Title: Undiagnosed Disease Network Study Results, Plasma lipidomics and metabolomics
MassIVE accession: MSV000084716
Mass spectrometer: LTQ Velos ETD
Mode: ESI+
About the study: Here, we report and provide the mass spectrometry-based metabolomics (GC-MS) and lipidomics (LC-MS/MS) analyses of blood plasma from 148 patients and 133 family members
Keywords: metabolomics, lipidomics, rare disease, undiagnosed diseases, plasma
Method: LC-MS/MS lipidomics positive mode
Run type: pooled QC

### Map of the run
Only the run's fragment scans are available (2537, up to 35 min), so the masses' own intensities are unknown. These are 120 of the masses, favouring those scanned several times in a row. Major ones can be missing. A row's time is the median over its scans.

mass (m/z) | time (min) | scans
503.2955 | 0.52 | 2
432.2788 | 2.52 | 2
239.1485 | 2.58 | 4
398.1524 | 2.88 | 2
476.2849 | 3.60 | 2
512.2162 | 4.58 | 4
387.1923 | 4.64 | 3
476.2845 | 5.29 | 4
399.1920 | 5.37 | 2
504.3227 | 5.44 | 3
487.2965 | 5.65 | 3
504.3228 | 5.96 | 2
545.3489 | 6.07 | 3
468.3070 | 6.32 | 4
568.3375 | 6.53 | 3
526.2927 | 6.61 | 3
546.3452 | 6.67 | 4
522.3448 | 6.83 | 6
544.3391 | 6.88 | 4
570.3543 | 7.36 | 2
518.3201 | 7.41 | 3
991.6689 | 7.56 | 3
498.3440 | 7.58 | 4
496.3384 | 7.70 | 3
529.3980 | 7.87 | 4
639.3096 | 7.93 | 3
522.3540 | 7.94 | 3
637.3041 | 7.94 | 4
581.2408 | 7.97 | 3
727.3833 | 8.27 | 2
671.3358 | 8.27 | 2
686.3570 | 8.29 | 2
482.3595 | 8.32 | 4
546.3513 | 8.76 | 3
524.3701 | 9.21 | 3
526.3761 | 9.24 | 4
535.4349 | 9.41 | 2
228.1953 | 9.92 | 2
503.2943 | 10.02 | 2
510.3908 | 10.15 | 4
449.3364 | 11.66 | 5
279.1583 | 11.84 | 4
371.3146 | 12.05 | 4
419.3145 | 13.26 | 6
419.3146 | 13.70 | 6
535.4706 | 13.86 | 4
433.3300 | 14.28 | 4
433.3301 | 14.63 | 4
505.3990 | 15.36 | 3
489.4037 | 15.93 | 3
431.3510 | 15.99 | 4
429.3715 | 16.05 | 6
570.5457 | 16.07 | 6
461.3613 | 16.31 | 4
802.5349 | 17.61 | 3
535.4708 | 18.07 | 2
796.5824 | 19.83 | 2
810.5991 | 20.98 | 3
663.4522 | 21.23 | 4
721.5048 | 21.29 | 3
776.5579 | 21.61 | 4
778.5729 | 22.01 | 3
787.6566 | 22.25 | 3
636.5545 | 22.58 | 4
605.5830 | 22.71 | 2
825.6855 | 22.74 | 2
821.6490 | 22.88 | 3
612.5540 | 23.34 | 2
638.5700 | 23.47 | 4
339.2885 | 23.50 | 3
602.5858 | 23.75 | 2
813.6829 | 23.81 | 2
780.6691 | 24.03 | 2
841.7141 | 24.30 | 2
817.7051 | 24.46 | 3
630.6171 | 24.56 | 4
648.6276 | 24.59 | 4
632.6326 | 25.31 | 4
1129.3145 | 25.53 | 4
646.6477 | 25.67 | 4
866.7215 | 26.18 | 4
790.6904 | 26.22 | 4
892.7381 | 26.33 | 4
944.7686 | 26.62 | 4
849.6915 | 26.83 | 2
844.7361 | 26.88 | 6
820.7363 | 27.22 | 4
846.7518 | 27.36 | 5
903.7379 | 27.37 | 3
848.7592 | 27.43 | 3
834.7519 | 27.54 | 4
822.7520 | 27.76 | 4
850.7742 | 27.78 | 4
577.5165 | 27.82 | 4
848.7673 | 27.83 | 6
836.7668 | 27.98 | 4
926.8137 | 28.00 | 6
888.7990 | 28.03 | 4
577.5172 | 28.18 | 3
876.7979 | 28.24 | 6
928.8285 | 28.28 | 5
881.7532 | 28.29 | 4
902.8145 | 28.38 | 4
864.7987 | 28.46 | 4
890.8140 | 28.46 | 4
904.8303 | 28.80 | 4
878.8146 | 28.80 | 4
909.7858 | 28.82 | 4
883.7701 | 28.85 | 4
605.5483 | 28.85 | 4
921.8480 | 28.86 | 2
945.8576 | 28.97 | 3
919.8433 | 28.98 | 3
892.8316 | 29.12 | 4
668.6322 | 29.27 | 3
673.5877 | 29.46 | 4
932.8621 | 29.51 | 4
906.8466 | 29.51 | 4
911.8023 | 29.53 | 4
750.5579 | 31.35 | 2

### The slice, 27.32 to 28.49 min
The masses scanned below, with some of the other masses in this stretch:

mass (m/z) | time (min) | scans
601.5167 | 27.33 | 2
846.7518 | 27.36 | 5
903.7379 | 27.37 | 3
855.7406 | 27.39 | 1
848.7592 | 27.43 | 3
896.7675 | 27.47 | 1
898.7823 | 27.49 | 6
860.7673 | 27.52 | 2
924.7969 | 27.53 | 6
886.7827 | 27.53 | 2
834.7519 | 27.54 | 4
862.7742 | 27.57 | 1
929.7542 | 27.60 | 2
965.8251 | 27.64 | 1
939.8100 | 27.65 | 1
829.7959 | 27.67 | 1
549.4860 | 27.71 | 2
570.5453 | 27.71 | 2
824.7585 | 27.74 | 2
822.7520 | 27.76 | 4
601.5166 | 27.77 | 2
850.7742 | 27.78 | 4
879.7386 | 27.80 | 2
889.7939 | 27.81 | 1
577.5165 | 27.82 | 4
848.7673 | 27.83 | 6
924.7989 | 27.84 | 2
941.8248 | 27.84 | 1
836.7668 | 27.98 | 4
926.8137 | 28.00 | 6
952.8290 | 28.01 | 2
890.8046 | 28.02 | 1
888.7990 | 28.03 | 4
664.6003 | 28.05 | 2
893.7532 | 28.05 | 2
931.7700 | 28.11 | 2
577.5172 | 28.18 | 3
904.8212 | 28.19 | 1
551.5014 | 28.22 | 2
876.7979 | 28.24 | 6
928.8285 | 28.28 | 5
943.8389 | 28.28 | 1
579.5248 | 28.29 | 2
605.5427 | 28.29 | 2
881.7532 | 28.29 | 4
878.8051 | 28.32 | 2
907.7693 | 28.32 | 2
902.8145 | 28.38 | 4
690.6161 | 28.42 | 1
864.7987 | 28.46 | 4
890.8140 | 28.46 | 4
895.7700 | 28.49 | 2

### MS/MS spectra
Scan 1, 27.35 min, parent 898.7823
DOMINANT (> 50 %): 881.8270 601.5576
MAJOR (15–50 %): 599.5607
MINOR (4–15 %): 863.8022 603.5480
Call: Ion formula C57H104NO6+; adduct and structure open. A better scan would help confirm this.

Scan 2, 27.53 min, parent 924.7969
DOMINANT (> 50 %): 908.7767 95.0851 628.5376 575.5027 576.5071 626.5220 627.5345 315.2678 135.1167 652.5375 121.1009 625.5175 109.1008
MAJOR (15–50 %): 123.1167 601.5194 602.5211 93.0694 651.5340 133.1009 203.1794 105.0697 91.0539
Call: [M+NH4]+ of TG 56:6, C59H102O6 (rule-based lipid annotation).

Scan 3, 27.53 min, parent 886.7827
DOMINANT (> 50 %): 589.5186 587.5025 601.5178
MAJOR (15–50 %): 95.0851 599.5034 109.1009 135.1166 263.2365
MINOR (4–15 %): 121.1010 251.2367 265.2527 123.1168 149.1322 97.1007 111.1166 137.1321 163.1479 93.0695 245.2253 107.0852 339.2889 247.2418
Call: Level 3: TG 53:4 | C56H100O6 | [M+NH4]+.

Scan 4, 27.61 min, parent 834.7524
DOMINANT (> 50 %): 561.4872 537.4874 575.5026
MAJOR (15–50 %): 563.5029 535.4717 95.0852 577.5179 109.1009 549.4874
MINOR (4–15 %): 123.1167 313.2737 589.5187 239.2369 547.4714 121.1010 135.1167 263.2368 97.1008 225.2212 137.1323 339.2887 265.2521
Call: [M+NH4]+ of TG 49:2, C52H96O6 (rule-based lipid annotation).

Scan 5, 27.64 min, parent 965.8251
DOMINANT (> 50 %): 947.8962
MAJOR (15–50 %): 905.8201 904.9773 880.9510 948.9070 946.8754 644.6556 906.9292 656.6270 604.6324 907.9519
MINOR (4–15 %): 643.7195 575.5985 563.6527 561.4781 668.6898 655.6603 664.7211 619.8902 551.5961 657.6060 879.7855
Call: Tentative composition C61H109N2O6+. This ion alone may not settle the call.

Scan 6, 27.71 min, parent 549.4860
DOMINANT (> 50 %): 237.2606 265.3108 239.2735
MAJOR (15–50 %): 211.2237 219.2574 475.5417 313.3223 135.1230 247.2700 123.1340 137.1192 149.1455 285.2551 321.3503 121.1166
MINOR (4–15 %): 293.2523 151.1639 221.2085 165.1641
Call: Ion formula C35H65O4+; adduct and structure open. A better scan would help confirm this.

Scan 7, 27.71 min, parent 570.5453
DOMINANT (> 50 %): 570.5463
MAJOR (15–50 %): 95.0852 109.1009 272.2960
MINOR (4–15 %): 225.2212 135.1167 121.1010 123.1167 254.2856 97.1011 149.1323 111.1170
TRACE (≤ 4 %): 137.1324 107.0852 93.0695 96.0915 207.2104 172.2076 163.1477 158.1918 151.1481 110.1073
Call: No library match. No formula scored well. Fragments with one fitting formula: 135.1167 C10H15+, 123.1167 C9H15+, 121.1010 C9H13+, 109.1009 C8H13+, 95.0852 C7H11+.

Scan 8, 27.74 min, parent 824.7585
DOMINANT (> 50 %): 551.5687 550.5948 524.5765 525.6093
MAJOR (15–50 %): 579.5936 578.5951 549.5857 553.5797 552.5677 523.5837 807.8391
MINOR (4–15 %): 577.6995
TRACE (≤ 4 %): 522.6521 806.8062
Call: Tentative composition C51H100NO6+. What was isolated is the M+2 isotope of that ion.

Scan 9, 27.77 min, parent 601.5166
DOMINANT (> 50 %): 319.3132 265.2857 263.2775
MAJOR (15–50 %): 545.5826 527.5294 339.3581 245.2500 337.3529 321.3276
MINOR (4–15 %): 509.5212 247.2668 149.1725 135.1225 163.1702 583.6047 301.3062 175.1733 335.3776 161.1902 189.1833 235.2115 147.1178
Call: Tentative composition C39H69O4+. A better scan would help confirm this.

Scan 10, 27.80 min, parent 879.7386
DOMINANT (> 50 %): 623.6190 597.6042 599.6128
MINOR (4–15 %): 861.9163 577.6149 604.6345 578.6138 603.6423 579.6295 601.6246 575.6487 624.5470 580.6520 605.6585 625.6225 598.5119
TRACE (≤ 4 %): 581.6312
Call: Ion formula C55H100NaO6+; adduct and structure open. A better scan would help confirm this.

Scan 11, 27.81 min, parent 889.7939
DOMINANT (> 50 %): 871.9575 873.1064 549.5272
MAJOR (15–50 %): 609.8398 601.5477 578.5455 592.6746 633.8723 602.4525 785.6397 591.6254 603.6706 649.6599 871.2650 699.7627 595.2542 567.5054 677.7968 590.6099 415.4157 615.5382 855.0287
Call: Tentative composition C55H105N2O6+. This ion alone may not settle the call.

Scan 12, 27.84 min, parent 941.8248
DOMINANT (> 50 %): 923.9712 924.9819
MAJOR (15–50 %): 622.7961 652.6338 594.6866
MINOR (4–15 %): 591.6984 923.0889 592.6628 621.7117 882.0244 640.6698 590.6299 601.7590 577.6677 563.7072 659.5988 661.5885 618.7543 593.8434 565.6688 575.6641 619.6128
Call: Tentative composition C59H109N2O6+. This ion alone may not settle the call.

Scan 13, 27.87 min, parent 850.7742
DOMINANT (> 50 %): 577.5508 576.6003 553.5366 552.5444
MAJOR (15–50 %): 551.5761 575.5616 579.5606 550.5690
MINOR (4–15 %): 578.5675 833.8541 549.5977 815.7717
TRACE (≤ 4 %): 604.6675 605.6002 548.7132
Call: Ion formula C53H102NO6+; adduct and structure open. What was isolated is the M+2 isotope of that ion.

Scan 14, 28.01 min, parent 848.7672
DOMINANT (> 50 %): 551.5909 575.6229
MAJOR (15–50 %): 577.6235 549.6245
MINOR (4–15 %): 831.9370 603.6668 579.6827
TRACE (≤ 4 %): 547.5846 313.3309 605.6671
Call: Tentative composition C53H102NO6+. A better scan would help confirm this.

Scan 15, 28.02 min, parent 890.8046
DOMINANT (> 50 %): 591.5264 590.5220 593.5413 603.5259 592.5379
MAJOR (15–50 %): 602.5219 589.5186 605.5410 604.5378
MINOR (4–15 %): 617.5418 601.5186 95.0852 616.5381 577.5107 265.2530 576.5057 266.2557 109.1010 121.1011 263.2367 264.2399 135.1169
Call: Tentative composition C56H106NO6+. What was isolated is the M+2 isotope of that ion.

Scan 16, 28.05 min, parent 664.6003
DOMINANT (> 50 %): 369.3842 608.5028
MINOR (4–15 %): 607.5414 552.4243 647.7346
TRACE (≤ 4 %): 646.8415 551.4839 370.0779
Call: Tentative composition C45H78NO2+. A better scan would help confirm this. Much of the strong signal is not assigned to this ion.

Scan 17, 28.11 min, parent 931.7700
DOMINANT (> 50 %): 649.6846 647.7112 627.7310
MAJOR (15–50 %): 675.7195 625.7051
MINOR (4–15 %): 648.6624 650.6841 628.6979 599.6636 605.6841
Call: Ion formula C59H104NaO6+; adduct and structure open. A better scan would help confirm this.

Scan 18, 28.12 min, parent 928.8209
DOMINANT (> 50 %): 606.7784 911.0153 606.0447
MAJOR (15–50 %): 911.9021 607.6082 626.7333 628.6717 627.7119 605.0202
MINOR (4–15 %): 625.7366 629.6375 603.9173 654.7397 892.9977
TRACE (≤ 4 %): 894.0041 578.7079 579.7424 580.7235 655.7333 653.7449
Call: Tentative composition C59H108NO6+. What was isolated is the M+2 isotope of that ion.

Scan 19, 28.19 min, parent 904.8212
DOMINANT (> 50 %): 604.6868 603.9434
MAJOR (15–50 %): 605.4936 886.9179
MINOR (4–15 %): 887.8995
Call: Tentative composition C57H108NO6+. What was isolated is the M+2 isotope of that ion.

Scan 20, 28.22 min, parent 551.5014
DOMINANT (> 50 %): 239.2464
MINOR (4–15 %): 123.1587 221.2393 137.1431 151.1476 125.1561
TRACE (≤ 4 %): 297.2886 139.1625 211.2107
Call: Ion formula C35H67O4+; adduct and structure open. A better scan would help confirm this.

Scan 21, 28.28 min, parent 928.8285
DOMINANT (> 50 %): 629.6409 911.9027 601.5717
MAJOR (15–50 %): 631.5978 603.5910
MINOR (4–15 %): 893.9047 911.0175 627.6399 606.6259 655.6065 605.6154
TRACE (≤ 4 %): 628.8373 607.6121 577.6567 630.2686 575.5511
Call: Tentative composition C59H110NO6+. A better scan would help confirm this.

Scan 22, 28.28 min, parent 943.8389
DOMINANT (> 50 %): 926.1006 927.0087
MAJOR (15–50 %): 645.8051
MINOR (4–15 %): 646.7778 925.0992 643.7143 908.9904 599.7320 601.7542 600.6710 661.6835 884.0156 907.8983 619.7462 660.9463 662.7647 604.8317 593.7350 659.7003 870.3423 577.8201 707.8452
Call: Ion formula C59H111N2O6+; adduct and structure open. This ion alone may not settle the call.

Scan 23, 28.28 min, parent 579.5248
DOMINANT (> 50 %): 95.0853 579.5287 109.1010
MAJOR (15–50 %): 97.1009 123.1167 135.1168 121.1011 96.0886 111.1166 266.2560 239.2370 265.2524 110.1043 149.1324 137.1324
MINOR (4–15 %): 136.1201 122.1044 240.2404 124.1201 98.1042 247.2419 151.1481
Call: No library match. No formula scored well. Fragments with one fitting formula: 135.1168 C10H15+, 123.1167 C9H15+, 109.1010 C8H13+, 97.1009 C7H13+, 95.0853 C7H11+.

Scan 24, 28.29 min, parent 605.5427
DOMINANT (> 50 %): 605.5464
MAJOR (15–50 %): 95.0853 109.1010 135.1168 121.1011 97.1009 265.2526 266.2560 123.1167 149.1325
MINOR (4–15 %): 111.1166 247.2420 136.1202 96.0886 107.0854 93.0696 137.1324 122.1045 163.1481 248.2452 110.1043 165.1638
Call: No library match. No formula scored well. Fragments with one fitting formula: 135.1168 C10H15+, 121.1011 C9H13+, 109.1010 C8H13+, 97.1009 C7H13+, 95.0853 C7H11+.

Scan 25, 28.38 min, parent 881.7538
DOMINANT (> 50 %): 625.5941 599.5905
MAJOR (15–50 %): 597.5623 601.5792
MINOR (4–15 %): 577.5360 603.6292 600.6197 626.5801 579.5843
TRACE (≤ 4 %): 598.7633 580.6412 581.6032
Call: Ion formula C55H102NaO6+; adduct and structure open. A better scan would help confirm this.

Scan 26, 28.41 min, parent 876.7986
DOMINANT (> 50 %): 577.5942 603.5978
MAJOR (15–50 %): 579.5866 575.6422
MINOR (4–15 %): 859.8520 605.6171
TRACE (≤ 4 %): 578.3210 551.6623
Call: Ion formula C55H106NO6+; adduct and structure open. A better scan would help confirm this.

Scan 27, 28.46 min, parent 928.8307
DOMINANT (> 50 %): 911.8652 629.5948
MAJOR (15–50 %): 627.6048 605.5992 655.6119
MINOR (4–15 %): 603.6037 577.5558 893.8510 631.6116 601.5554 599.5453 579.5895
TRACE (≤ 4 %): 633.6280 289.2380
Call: Tentative composition C59H110NO6+.

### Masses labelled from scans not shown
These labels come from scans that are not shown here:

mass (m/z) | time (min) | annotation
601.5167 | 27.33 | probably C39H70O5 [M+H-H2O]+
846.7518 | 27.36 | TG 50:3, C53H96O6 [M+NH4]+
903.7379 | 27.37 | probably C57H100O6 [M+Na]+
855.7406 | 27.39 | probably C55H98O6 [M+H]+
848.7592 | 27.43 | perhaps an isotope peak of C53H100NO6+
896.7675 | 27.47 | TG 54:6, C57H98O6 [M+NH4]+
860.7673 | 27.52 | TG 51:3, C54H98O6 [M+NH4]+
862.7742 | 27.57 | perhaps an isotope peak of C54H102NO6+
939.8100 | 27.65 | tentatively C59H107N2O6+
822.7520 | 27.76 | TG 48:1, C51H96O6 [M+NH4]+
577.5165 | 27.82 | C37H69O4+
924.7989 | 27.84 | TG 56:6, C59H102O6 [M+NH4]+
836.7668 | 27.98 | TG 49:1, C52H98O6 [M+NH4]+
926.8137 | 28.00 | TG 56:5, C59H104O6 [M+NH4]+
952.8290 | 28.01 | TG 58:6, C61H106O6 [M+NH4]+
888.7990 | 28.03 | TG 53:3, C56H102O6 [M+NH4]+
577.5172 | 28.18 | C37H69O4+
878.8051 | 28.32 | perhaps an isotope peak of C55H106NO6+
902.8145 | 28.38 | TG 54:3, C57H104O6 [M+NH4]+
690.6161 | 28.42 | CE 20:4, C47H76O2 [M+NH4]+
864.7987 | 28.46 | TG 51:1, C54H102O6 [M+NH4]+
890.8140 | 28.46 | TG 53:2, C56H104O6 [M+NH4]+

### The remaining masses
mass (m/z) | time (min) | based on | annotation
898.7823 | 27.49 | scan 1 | probably C57H104NO6+
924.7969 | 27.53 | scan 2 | TG 56:6, C59H102O6 [M+NH4]+
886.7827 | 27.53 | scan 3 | TG 53:4, C56H100O6 [M+NH4]+
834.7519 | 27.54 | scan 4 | TG 49:2, C52H96O6 [M+NH4]+
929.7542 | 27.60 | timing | probably [M+Na]+ of the molecule that gives 924.7969 (TG 56:6)
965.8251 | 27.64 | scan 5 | tentatively C61H109N2O6+
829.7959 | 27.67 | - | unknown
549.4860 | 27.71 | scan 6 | probably C35H65O4+
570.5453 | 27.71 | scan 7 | unknown
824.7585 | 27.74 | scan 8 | perhaps an isotope peak of C51H100NO6+
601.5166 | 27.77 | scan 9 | tentatively C39H69O4+
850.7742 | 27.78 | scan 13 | perhaps an isotope peak of C53H102NO6+
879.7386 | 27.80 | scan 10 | probably C55H100NaO6+
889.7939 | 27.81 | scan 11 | tentatively C55H105N2O6+
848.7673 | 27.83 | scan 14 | tentatively C53H102NO6+
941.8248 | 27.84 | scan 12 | tentatively C59H109N2O6+
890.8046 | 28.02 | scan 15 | perhaps an isotope peak of C56H106NO6+
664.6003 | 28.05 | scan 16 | tentatively C45H78NO2+ (the spectrum may be mixed)
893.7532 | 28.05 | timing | probably [M+Na]+ of the molecule that gives 888.7990 (TG 53:3)
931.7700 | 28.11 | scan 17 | probably C59H104NaO6+
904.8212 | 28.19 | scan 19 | perhaps an isotope peak of C57H108NO6+
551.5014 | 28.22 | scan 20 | probably C35H67O4+
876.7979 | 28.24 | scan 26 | probably C55H106NO6+
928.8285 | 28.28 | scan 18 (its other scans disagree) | perhaps an isotope peak of C59H108NO6+
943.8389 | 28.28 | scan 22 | probably C59H111N2O6+
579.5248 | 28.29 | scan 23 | unknown
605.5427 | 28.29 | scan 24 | unknown
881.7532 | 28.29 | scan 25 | probably C55H102NaO6+
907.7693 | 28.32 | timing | probably [M+Na]+ of the molecule that gives 902.8145 (TG 54:3)
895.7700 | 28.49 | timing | probably [M+Na]+ of the molecule that gives 890.8140 (TG 53:2)

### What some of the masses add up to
- At 27.53 min, 2 masses probably come from one molecule, TG 56:6 (C59H102O6): 924.7969 [M+NH4]+ and 929.7542 [M+Na]+.
- At 28.03 min, 2 masses probably come from one molecule, TG 53:3 (C56H102O6): 888.7990 [M+NH4]+ and 893.7532 [M+Na]+.
- At 28.38 min, 2 masses probably come from one molecule, TG 54:3 (C57H104O6): 902.8145 [M+NH4]+ and 907.7693 [M+Na]+.
- At 28.46 min, 2 masses probably come from one molecule, TG 53:2 (C56H104O6): 890.8140 [M+NH4]+ and 895.7700 [M+Na]+.